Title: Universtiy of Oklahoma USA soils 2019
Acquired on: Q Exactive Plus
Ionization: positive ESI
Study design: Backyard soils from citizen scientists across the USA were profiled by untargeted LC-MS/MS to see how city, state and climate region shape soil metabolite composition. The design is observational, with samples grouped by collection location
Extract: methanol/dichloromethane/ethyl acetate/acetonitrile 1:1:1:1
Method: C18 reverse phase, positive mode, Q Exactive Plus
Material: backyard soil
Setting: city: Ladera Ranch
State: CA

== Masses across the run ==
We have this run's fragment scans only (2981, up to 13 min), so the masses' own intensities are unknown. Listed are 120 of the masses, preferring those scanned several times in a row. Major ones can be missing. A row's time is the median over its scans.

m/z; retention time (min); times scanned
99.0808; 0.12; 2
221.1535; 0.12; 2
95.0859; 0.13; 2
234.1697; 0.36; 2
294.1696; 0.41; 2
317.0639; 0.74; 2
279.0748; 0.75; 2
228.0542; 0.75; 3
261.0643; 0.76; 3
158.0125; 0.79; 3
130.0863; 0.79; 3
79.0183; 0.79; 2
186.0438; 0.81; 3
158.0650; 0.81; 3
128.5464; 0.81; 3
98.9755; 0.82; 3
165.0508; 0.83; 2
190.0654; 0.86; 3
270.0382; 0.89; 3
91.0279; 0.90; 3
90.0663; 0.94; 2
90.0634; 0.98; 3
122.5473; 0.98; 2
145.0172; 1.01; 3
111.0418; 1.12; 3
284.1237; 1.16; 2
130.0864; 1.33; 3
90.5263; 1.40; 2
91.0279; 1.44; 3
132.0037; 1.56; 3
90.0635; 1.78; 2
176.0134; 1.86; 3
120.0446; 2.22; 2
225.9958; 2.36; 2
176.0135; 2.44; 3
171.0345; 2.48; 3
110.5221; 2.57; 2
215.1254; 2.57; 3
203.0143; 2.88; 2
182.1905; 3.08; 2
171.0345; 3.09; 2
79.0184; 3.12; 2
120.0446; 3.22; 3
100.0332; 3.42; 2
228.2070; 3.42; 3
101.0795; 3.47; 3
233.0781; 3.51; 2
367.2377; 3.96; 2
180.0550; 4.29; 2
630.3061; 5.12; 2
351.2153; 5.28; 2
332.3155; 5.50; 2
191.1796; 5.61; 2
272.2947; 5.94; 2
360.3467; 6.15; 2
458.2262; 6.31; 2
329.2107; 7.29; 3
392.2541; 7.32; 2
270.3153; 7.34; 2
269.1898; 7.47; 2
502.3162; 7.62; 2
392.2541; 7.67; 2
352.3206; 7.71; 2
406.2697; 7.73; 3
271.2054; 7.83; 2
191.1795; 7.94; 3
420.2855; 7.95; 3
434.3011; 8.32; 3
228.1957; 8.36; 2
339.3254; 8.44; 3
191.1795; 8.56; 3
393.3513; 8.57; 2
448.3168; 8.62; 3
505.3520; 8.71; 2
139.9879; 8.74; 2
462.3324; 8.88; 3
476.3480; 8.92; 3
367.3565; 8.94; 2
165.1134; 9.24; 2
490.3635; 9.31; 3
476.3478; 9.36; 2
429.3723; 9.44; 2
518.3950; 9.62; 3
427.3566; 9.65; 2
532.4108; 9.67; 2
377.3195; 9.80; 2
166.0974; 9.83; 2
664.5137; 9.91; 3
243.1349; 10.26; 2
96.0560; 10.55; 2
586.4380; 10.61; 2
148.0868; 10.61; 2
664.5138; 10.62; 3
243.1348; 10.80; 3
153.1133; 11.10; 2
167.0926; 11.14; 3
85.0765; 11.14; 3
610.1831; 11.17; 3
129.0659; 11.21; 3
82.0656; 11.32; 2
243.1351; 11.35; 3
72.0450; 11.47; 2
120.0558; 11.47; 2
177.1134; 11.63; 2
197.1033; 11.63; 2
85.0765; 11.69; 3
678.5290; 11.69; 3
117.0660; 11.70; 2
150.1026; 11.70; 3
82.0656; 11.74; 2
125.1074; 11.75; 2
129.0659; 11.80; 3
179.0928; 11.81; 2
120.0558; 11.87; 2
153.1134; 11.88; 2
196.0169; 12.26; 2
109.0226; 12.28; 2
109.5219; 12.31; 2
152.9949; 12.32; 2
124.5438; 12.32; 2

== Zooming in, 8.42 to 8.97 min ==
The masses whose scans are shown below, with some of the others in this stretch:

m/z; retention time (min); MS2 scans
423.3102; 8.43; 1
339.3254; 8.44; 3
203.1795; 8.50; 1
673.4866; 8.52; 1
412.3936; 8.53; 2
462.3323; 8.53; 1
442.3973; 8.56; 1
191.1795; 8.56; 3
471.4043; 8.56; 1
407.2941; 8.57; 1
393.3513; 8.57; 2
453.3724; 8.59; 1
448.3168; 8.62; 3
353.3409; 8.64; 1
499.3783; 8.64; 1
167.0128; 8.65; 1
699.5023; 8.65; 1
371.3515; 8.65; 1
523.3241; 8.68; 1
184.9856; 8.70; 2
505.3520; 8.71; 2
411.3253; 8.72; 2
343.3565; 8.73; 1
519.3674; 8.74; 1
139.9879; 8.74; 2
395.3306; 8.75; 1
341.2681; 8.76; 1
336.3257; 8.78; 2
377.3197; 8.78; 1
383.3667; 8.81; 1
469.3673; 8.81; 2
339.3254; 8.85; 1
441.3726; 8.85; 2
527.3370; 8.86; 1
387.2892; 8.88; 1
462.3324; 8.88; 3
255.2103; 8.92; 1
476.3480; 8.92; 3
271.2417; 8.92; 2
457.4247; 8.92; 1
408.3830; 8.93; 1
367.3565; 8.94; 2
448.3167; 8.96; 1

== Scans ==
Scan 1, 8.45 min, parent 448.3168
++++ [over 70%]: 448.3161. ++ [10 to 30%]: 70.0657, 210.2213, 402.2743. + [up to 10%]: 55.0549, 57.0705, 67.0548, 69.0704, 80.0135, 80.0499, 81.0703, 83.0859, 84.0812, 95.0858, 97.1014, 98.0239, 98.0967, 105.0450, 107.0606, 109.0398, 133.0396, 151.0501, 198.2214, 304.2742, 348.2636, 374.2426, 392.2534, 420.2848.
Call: Ion formula probably C25H42N3O4+.
Peak formulas, by exact mass:
  55.0549 = C4H7+
  57.0705 = C4H9+
  67.0548 = C5H7+
  69.0704 = C5H9+
  70.0657 = C4H8N+
  80.0135 = C4H2NO+
  80.0499 = C5H6N+
  81.0703 = C6H9+
  83.0859 = C6H11+
  84.0812 = C5H10N+
  95.0858 = C7H11+
  97.1014 = C7H13+
  98.0239 = C4H4NO2+
  98.0967 = C6H12N+
  105.0450 = C6H5N2+
  107.0606 = C6H7N2+
  109.0398 = C5H5N2O+
  133.0396 = C7H5N2O+
  151.0501 = C7H7N2O2+
  198.2214 = C13H28N+
  210.2213 = C14H28N+
  304.2742 = C19H34N3+
  348.2636 = C20H34N3O2+
  392.2534 = C21H34N3O4+ loss of C4H8
  402.2743 = C23H36N3O3+ loss of C2H6O
  420.2848 = C23H38N3O4+ loss of C2H4
  448.3161 = C25H42N3O4+ (precursor)

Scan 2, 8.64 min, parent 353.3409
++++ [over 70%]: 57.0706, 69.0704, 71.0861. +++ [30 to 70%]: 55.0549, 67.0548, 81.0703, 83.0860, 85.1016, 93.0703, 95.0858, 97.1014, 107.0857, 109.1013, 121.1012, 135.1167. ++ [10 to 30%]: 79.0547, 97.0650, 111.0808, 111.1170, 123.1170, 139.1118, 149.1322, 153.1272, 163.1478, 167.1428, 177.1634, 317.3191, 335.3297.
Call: Likely the lipid FA 23:1 (C23H44O2, [M+H]+).
Peak formulas, by exact mass:
  55.0549 = C4H7+
  57.0706 = C4H9+
  67.0548 = C5H7+
  69.0704 = C5H9+
  71.0861 = C5H11+
  79.0547 = C6H7+
  81.0703 = C6H9+
  83.0860 = C6H11+
  85.1016 = C6H13+
  93.0703 = C7H9+
  95.0858 = C7H11+
  97.0650 = C6H9O+
  97.1014 = C7H13+
  107.0857 = C8H11+
  109.1013 = C8H13+
  111.0808 = C7H11O+
  111.1170 = C8H15+
  121.1012 = C9H13+
  123.1170 = C9H15+
  135.1167 = C10H15+
  139.1118 = C9H15O+
  149.1322 = C11H17+
  153.1272 = C10H17O+
  163.1478 = C12H19+
  167.1428 = C11H19O+
  177.1634 = C13H21+

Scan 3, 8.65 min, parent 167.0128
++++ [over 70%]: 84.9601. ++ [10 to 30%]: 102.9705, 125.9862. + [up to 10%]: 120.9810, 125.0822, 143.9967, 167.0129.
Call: Likely inorganic or metal-containing ion.

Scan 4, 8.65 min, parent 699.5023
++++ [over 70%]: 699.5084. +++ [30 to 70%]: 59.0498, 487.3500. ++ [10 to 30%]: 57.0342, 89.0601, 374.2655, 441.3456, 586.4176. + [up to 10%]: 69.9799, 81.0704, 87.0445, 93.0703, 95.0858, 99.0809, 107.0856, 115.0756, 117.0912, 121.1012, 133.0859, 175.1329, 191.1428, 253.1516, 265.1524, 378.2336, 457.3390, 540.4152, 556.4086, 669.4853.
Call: Small ions: 133.0859 C6H13O3+, 117.0912 C6H13O2+, 115.0756 C6H11O2+, 99.0809 C6H11O+, 89.0601 C4H9O2+, 87.0445 C4H7O2+, 81.0704 C6H9+, 59.0498 C3H7O+, 57.0342 C3H5O+. Possible markers: 89.0601 (polyethylene glycol unit). No formula scored well. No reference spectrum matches.

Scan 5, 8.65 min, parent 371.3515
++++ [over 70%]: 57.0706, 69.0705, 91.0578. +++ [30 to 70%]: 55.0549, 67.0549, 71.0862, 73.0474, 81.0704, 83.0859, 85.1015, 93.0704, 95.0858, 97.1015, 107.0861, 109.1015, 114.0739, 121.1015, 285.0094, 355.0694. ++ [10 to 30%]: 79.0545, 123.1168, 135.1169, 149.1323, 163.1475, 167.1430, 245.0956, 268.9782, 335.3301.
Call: Composition C23H47O3+; not identified further. Class: Fatty Acyls.
Peak formulas, by exact mass:
  55.0549 = C4H7+
  57.0706 = C4H9+
  67.0549 = C5H7+
  69.0705 = C5H9+
  71.0862 = C5H11+
  79.0545 = C6H7+
  81.0704 = C6H9+
  83.0859 = C6H11+
  85.1015 = C6H13+
  93.0704 = C7H9+
  95.0858 = C7H11+
  97.1015 = C7H13+
  107.0861 = C8H11+
  109.1015 = C8H13+
  121.1015 = C9H13+
  123.1168 = C9H15+
  135.1169 = C10H15+
  149.1323 = C11H17+
  163.1475 = C12H19+
  167.1430 = C11H19O+
  335.3301 = C23H43O+ loss of 2 H2O

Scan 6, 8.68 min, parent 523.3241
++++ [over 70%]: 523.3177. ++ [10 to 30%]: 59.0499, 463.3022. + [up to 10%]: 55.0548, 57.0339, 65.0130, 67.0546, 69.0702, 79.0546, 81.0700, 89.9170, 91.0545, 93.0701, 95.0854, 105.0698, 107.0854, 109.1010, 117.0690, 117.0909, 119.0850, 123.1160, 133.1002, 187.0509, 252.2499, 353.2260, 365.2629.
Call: Losses from the precursor: C2H4O2 to 463.3022. Small ions: 117.0909 C6H13O2+, 109.1010 C8H13+, 107.0854 C8H11+, 105.0698 C8H9+, 95.0854 C7H11+, 93.0701 C7H9+, 91.0545 C7H7+, 81.0700 C6H9+, 79.0546 C6H7+, 69.0702 C5H9+, 67.0546 C5H7+, 59.0499 C3H7O+, 57.0339 C3H5O+, 55.0548 C4H7+. No formula scored well. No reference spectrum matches.

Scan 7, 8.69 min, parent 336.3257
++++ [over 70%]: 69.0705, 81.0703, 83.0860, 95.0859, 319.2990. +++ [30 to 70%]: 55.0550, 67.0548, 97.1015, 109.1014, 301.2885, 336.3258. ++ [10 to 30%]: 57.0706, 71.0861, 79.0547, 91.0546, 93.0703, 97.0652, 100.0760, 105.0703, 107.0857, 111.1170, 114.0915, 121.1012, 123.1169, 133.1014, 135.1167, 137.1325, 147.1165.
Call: A weak lead: FA 22:2 amide, C22H41NO, [M+H]+.
Peak formulas, by exact mass:
  55.0550 = C4H7+
  57.0706 = C4H9+
  67.0548 = C5H7+
  69.0705 = C5H9+
  71.0861 = C5H11+
  79.0547 = C6H7+
  81.0703 = C6H9+
  83.0860 = C6H11+
  91.0546 = C7H7+
  93.0703 = C7H9+
  95.0859 = C7H11+
  97.0652 = C6H9O+
  97.1015 = C7H13+
  100.0760 = C5H10NO+
  105.0703 = C8H9+
  107.0857 = C8H11+
  109.1014 = C8H13+
  111.1170 = C8H15+
  114.0915 = C6H12NO+
  121.1012 = C9H13+
  123.1169 = C9H15+
  133.1014 = C10H13+
  135.1167 = C10H15+
  137.1325 = C10H17+
  147.1165 = C11H15+
  301.2885 = C22H37+ loss of H2O + NH3
  319.2990 = C22H39O+ loss of NH3
  336.3258 = C22H42NO+ (precursor)

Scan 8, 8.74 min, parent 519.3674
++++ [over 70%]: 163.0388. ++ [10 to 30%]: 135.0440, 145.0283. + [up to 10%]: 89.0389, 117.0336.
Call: Ion formula probably C31H51O6+. This scan alone may not settle the call.
Structure candidates for C31H50O6 [M+H]+, most likely first:
  COc1cc(C=CC(=O)OCCCCCCCCCCCCCCCCCCCCC(=O)O)ccc1O (in silico), p=0.06
  COC(=O)CCCCCCCCCCCCCCCCCCCOC(=O)C=Cc1ccc(O)c(OC)c1 (in silico), p=0.04
  not listed, p=0.90
Peak formulas, by exact mass:
  89.0389 = C7H5+
  117.0336 = C8H5O+
  135.0440 = C8H7O2+
  145.0283 = C9H5O2+
  163.0388 = C9H7O3+

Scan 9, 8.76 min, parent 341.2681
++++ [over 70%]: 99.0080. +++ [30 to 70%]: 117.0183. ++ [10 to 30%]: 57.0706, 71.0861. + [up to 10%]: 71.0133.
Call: Likely Bis(2-ethylhexyl), CCCCC(CC)COC(=O)C=CC(=O)OCC(CC)CCCC (C20H36O4, [M+H]+).
Structure candidates for C20H36O4 [M+H]+, most likely first:
  Bis(2-ethylhexyl), CCCCC(CC)COC(=O)C=CC(=O)OCC(CC)CCCC, p=0.79
  not listed, p=0.21
Peak formulas, by exact mass:
  57.0706 = C4H9+ (piece *CCCC)
  71.0133 = C3H3O2+
  71.0861 = C5H11+
  99.0080 = C4H3O3+
  117.0183 = C4H5O4+

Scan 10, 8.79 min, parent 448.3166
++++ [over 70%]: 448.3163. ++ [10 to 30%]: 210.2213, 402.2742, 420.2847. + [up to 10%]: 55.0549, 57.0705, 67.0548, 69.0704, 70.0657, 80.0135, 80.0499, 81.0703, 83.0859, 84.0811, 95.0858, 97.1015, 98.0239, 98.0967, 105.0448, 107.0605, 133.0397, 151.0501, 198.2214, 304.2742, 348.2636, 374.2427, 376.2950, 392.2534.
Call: Ion formula probably C25H42N3O4+.
Peak formulas, by exact mass:
  55.0549 = C4H7+
  57.0705 = C4H9+
  67.0548 = C5H7+
  69.0704 = C5H9+
  70.0657 = C4H8N+
  80.0135 = C4H2NO+
  80.0499 = C5H6N+
  81.0703 = C6H9+
  83.0859 = C6H11+
  84.0811 = C5H10N+
  95.0858 = C7H11+
  97.1015 = C7H13+
  98.0239 = C4H4NO2+
  98.0967 = C6H12N+
  105.0448 = C6H5N2+
  107.0605 = C6H7N2+
  133.0397 = C7H5N2O+
  151.0501 = C7H7N2O2+
  198.2214 = C13H28N+
  210.2213 = C14H28N+
  304.2742 = C19H34N3+
  348.2636 = C20H34N3O2+
  374.2427 = C21H32N3O3+ loss of C4H10O
  376.2950 = C22H38N3O2+ loss of C3H4O2
  392.2534 = C21H34N3O4+ loss of C4H8
  402.2742 = C23H36N3O3+ loss of C2H6O
  420.2847 = C23H38N3O4+ loss of C2H4
  448.3163 = C25H42N3O4+ (precursor)

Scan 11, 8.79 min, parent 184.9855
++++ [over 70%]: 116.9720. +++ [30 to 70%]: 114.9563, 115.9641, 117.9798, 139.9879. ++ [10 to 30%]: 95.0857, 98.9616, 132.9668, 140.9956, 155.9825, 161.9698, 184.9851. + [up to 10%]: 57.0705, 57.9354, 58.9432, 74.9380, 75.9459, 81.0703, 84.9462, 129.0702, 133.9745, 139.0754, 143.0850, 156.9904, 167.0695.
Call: Likely inorganic or metal-containing ion.

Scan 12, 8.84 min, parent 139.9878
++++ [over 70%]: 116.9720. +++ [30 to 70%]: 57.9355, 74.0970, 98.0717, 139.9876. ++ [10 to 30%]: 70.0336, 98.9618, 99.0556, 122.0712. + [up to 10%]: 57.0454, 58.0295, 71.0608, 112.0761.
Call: Likely inorganic or metal-containing ion. This scan alone may not settle the call.

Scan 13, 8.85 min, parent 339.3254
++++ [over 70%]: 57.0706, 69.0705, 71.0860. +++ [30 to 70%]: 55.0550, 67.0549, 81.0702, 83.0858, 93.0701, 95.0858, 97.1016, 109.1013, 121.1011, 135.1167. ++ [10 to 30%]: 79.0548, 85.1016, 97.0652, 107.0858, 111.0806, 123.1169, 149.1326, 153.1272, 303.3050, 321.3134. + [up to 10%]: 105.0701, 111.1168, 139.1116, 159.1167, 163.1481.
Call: Likely formula C22H44O3 ([M+H-H2O]+, ion C22H43O2+). Class: Fatty Acyls.
Peak formulas, by exact mass:
  55.0550 = C4H7+
  57.0706 = C4H9+
  67.0549 = C5H7+
  69.0705 = C5H9+
  71.0860 = C5H11+
  79.0548 = C6H7+
  81.0702 = C6H9+
  83.0858 = C6H11+
  85.1016 = C6H13+
  93.0701 = C7H9+
  95.0858 = C7H11+
  97.0652 = C6H9O+
  97.1016 = C7H13+
  105.0701 = C8H9+
  107.0858 = C8H11+
  109.1013 = C8H13+
  111.0806 = C7H11O+
  111.1168 = C8H15+
  121.1011 = C9H13+
  123.1169 = C9H15+
  135.1167 = C10H15+
  139.1116 = C9H15O+
  149.1326 = C11H17+
  153.1272 = C10H17O+
  163.1481 = C12H19+
  303.3050 = C22H39+ loss of 2 H2O

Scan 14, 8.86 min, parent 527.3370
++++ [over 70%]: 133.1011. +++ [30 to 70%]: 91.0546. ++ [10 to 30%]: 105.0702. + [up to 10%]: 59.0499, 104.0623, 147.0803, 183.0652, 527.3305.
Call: Ion formula probably C32H47O6+.
Peak formulas, by exact mass:
  59.0499 = C3H7O+
  91.0546 = C7H7+
  105.0702 = C8H9+
  133.1011 = C10H13+
  147.0803 = C10H11O+
  183.0652 = C9H11O4+

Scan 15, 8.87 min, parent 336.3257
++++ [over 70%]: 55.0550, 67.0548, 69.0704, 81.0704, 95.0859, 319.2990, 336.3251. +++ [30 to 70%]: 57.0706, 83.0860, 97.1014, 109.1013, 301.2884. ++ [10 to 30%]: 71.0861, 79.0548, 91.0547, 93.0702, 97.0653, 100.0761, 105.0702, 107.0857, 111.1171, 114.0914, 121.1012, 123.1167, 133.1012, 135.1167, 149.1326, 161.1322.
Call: A weak lead: FA 22:2 amide, C22H41NO, [M+H]+.
Peak formulas, by exact mass:
  55.0550 = C4H7+
  57.0706 = C4H9+
  67.0548 = C5H7+
  69.0704 = C5H9+
  71.0861 = C5H11+
  79.0548 = C6H7+
  81.0704 = C6H9+
  83.0860 = C6H11+
  91.0547 = C7H7+
  93.0702 = C7H9+
  95.0859 = C7H11+
  97.0653 = C6H9O+
  97.1014 = C7H13+
  100.0761 = C5H10NO+
  105.0702 = C8H9+
  107.0857 = C8H11+
  109.1013 = C8H13+
  111.1171 = C8H15+
  114.0914 = C6H12NO+
  121.1012 = C9H13+
  123.1167 = C9H15+
  133.1012 = C10H13+
  135.1167 = C10H15+
  149.1326 = C11H17+
  161.1322 = C12H17+
  301.2884 = C22H37+ loss of H2O + NH3
  319.2990 = C22H39O+ loss of NH3
  336.3251 = C22H42NO+ (precursor)

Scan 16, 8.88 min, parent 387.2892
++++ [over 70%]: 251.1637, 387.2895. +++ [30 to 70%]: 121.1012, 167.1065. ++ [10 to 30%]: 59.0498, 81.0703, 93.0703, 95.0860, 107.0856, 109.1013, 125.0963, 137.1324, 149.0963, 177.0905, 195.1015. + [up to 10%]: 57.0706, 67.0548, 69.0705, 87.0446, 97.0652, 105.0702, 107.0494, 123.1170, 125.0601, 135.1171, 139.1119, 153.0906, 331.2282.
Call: Composition C25H39O3+; not identified further.
Peak formulas, by exact mass:
  57.0706 = C4H9+
  59.0498 = C3H7O+
  67.0548 = C5H7+
  69.0705 = C5H9+
  81.0703 = C6H9+
  87.0446 = C4H7O2+
  93.0703 = C7H9+
  95.0860 = C7H11+
  97.0652 = C6H9O+
  105.0702 = C8H9+
  107.0494 = C7H7O+
  107.0856 = C8H11+
  109.1013 = C8H13+
  121.1012 = C9H13+
  123.1170 = C9H15+
  125.0601 = C7H9O2+
  125.0963 = C8H13O+
  135.1171 = C10H15+
  137.1324 = C10H17+
  139.1119 = C9H15O+
  149.0963 = C10H13O+
  153.0906 = C9H13O2+
  167.1065 = C10H15O2+
  177.0905 = C11H13O2+
  195.1015 = C11H15O3+
  251.1637 = C15H23O3+
  331.2282 = C21H31O3+ loss of C4H8
  387.2895 = C25H39O3+ (precursor)

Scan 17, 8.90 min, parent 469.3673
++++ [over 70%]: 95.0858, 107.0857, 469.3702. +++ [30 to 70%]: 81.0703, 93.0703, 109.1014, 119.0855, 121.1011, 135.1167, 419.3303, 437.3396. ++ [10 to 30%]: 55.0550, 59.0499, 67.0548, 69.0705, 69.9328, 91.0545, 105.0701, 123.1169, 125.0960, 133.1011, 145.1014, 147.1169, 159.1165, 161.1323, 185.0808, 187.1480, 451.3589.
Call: Composition C31H49O3+; not identified further.
Peak formulas, by exact mass:
  55.0550 = C4H7+
  59.0499 = C3H7O+
  67.0548 = C5H7+
  69.0705 = C5H9+
  81.0703 = C6H9+
  91.0545 = C7H7+
  93.0703 = C7H9+
  95.0858 = C7H11+
  105.0701 = C8H9+
  107.0857 = C8H11+
  109.1014 = C8H13+
  119.0855 = C9H11+
  121.1011 = C9H13+
  123.1169 = C9H15+
  125.0960 = C8H13O+
  133.1011 = C10H13+
  135.1167 = C10H15+
  145.1014 = C11H13+
  147.1169 = C11H15+
  159.1165 = C12H15+
  161.1323 = C12H17+
  187.1480 = C14H19+
  419.3303 = C30H43O+
  451.3589 = C31H47O2+ loss of H2O
  469.3702 = C31H49O3+ (precursor)

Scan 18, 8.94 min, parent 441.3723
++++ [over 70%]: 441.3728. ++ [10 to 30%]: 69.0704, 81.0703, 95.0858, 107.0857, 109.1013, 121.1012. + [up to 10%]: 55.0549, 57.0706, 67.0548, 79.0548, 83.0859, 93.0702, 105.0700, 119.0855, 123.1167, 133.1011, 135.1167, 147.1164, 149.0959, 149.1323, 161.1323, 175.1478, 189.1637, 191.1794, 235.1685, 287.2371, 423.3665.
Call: Likely formula C30H48O2 ([M+H]+, ion C30H49O2+).
Structure candidates for C30H48O2 [M+H]+, most likely first:
  allobetulone, CC1(C)CCC23CCC4(C)C(CCC5C6(C)CCC(=O)C(C)(C)C6CCC54C)C2C1OC3, p=0.08
  Canophyllal, CC1C(=O)CCC2C1(C)CCC1C2(C)CCC2(C)C3CC(C)(C)CCC3(C=O)CCC12C, p=0.06
  not listed, p=0.86
Peak formulas, by exact mass:
  55.0549 = C4H7+
  57.0706 = C4H9+
  67.0548 = C5H7+
  69.0704 = C5H9+
  79.0548 = C6H7+
  81.0703 = C6H9+
  83.0859 = C6H11+
  93.0702 = C7H9+
  95.0858 = C7H11+
  105.0700 = C8H9+
  107.0857 = C8H11+
  109.1013 = C8H13+
  119.0855 = C9H11+
  121.1012 = C9H13+
  123.1167 = C9H15+
  133.1011 = C10H13+
  135.1167 = C10H15+
  147.1164 = C11H15+
  149.0959 = C10H13O+
  149.1323 = C11H17+
  161.1323 = C12H17+
  175.1478 = C13H19+
  189.1637 = C14H21+
  191.1794 = C14H23+
  235.1685 = C15H23O2+
  287.2371 = C20H31O+
  441.3728 = C30H49O2+ (precursor)

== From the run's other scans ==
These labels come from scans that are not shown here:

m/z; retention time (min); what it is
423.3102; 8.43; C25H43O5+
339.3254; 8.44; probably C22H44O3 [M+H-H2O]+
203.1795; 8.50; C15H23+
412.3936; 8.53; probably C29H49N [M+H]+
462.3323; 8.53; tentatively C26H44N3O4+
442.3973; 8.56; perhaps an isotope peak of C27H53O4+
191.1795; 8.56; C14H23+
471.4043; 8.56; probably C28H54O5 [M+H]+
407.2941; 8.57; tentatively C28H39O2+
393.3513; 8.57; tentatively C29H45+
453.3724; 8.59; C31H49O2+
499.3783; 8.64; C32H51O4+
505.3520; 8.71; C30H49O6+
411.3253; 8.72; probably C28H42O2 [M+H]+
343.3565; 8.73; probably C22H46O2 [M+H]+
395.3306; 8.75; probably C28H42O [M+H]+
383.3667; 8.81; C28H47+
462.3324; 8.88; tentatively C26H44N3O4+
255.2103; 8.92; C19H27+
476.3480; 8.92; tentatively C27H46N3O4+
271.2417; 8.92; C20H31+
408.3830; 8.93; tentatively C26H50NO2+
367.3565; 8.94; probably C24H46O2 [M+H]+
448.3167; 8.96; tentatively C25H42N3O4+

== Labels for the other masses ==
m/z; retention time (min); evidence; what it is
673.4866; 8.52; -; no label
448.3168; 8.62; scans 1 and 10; tentatively C25H42N3O4+
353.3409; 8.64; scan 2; likely FA 23:1, C23H44O2 [M+H]+
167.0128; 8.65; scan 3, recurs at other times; probably an inorganic or metal-containing ion (perhaps background, or a peak's tail)
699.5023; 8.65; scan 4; no label
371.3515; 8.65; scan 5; C23H47O3+
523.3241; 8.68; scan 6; no label
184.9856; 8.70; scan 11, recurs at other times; probably an inorganic or metal-containing ion (perhaps background, or a peak's tail)
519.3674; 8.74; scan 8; tentatively C31H51O6+
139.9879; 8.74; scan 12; probably an inorganic or metal-containing ion
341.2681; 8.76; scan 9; likely Bis(2-ethylhexyl), C20H36O4 [M+H]+, usually a lab contaminant
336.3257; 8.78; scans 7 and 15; tentatively FA 22:2 amide, C22H41NO [M+H]+, usually a lab contaminant
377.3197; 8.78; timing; probably [M+H-H2O]+ of the molecule that gives 395.3306 (C28H42O)
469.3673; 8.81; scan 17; C31H49O3+
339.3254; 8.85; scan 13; probably C22H44O3 [M+H-H2O]+
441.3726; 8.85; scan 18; probably C30H48O2 [M+H]+
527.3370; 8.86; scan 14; tentatively C32H47O6+
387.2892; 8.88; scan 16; C25H39O3+
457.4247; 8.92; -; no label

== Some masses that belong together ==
- At 8.75 min, 2 masses probably come from one molecule, C28H42O: 395.3306 [M+H]+ and 377.3197 [M+H-H2O]+.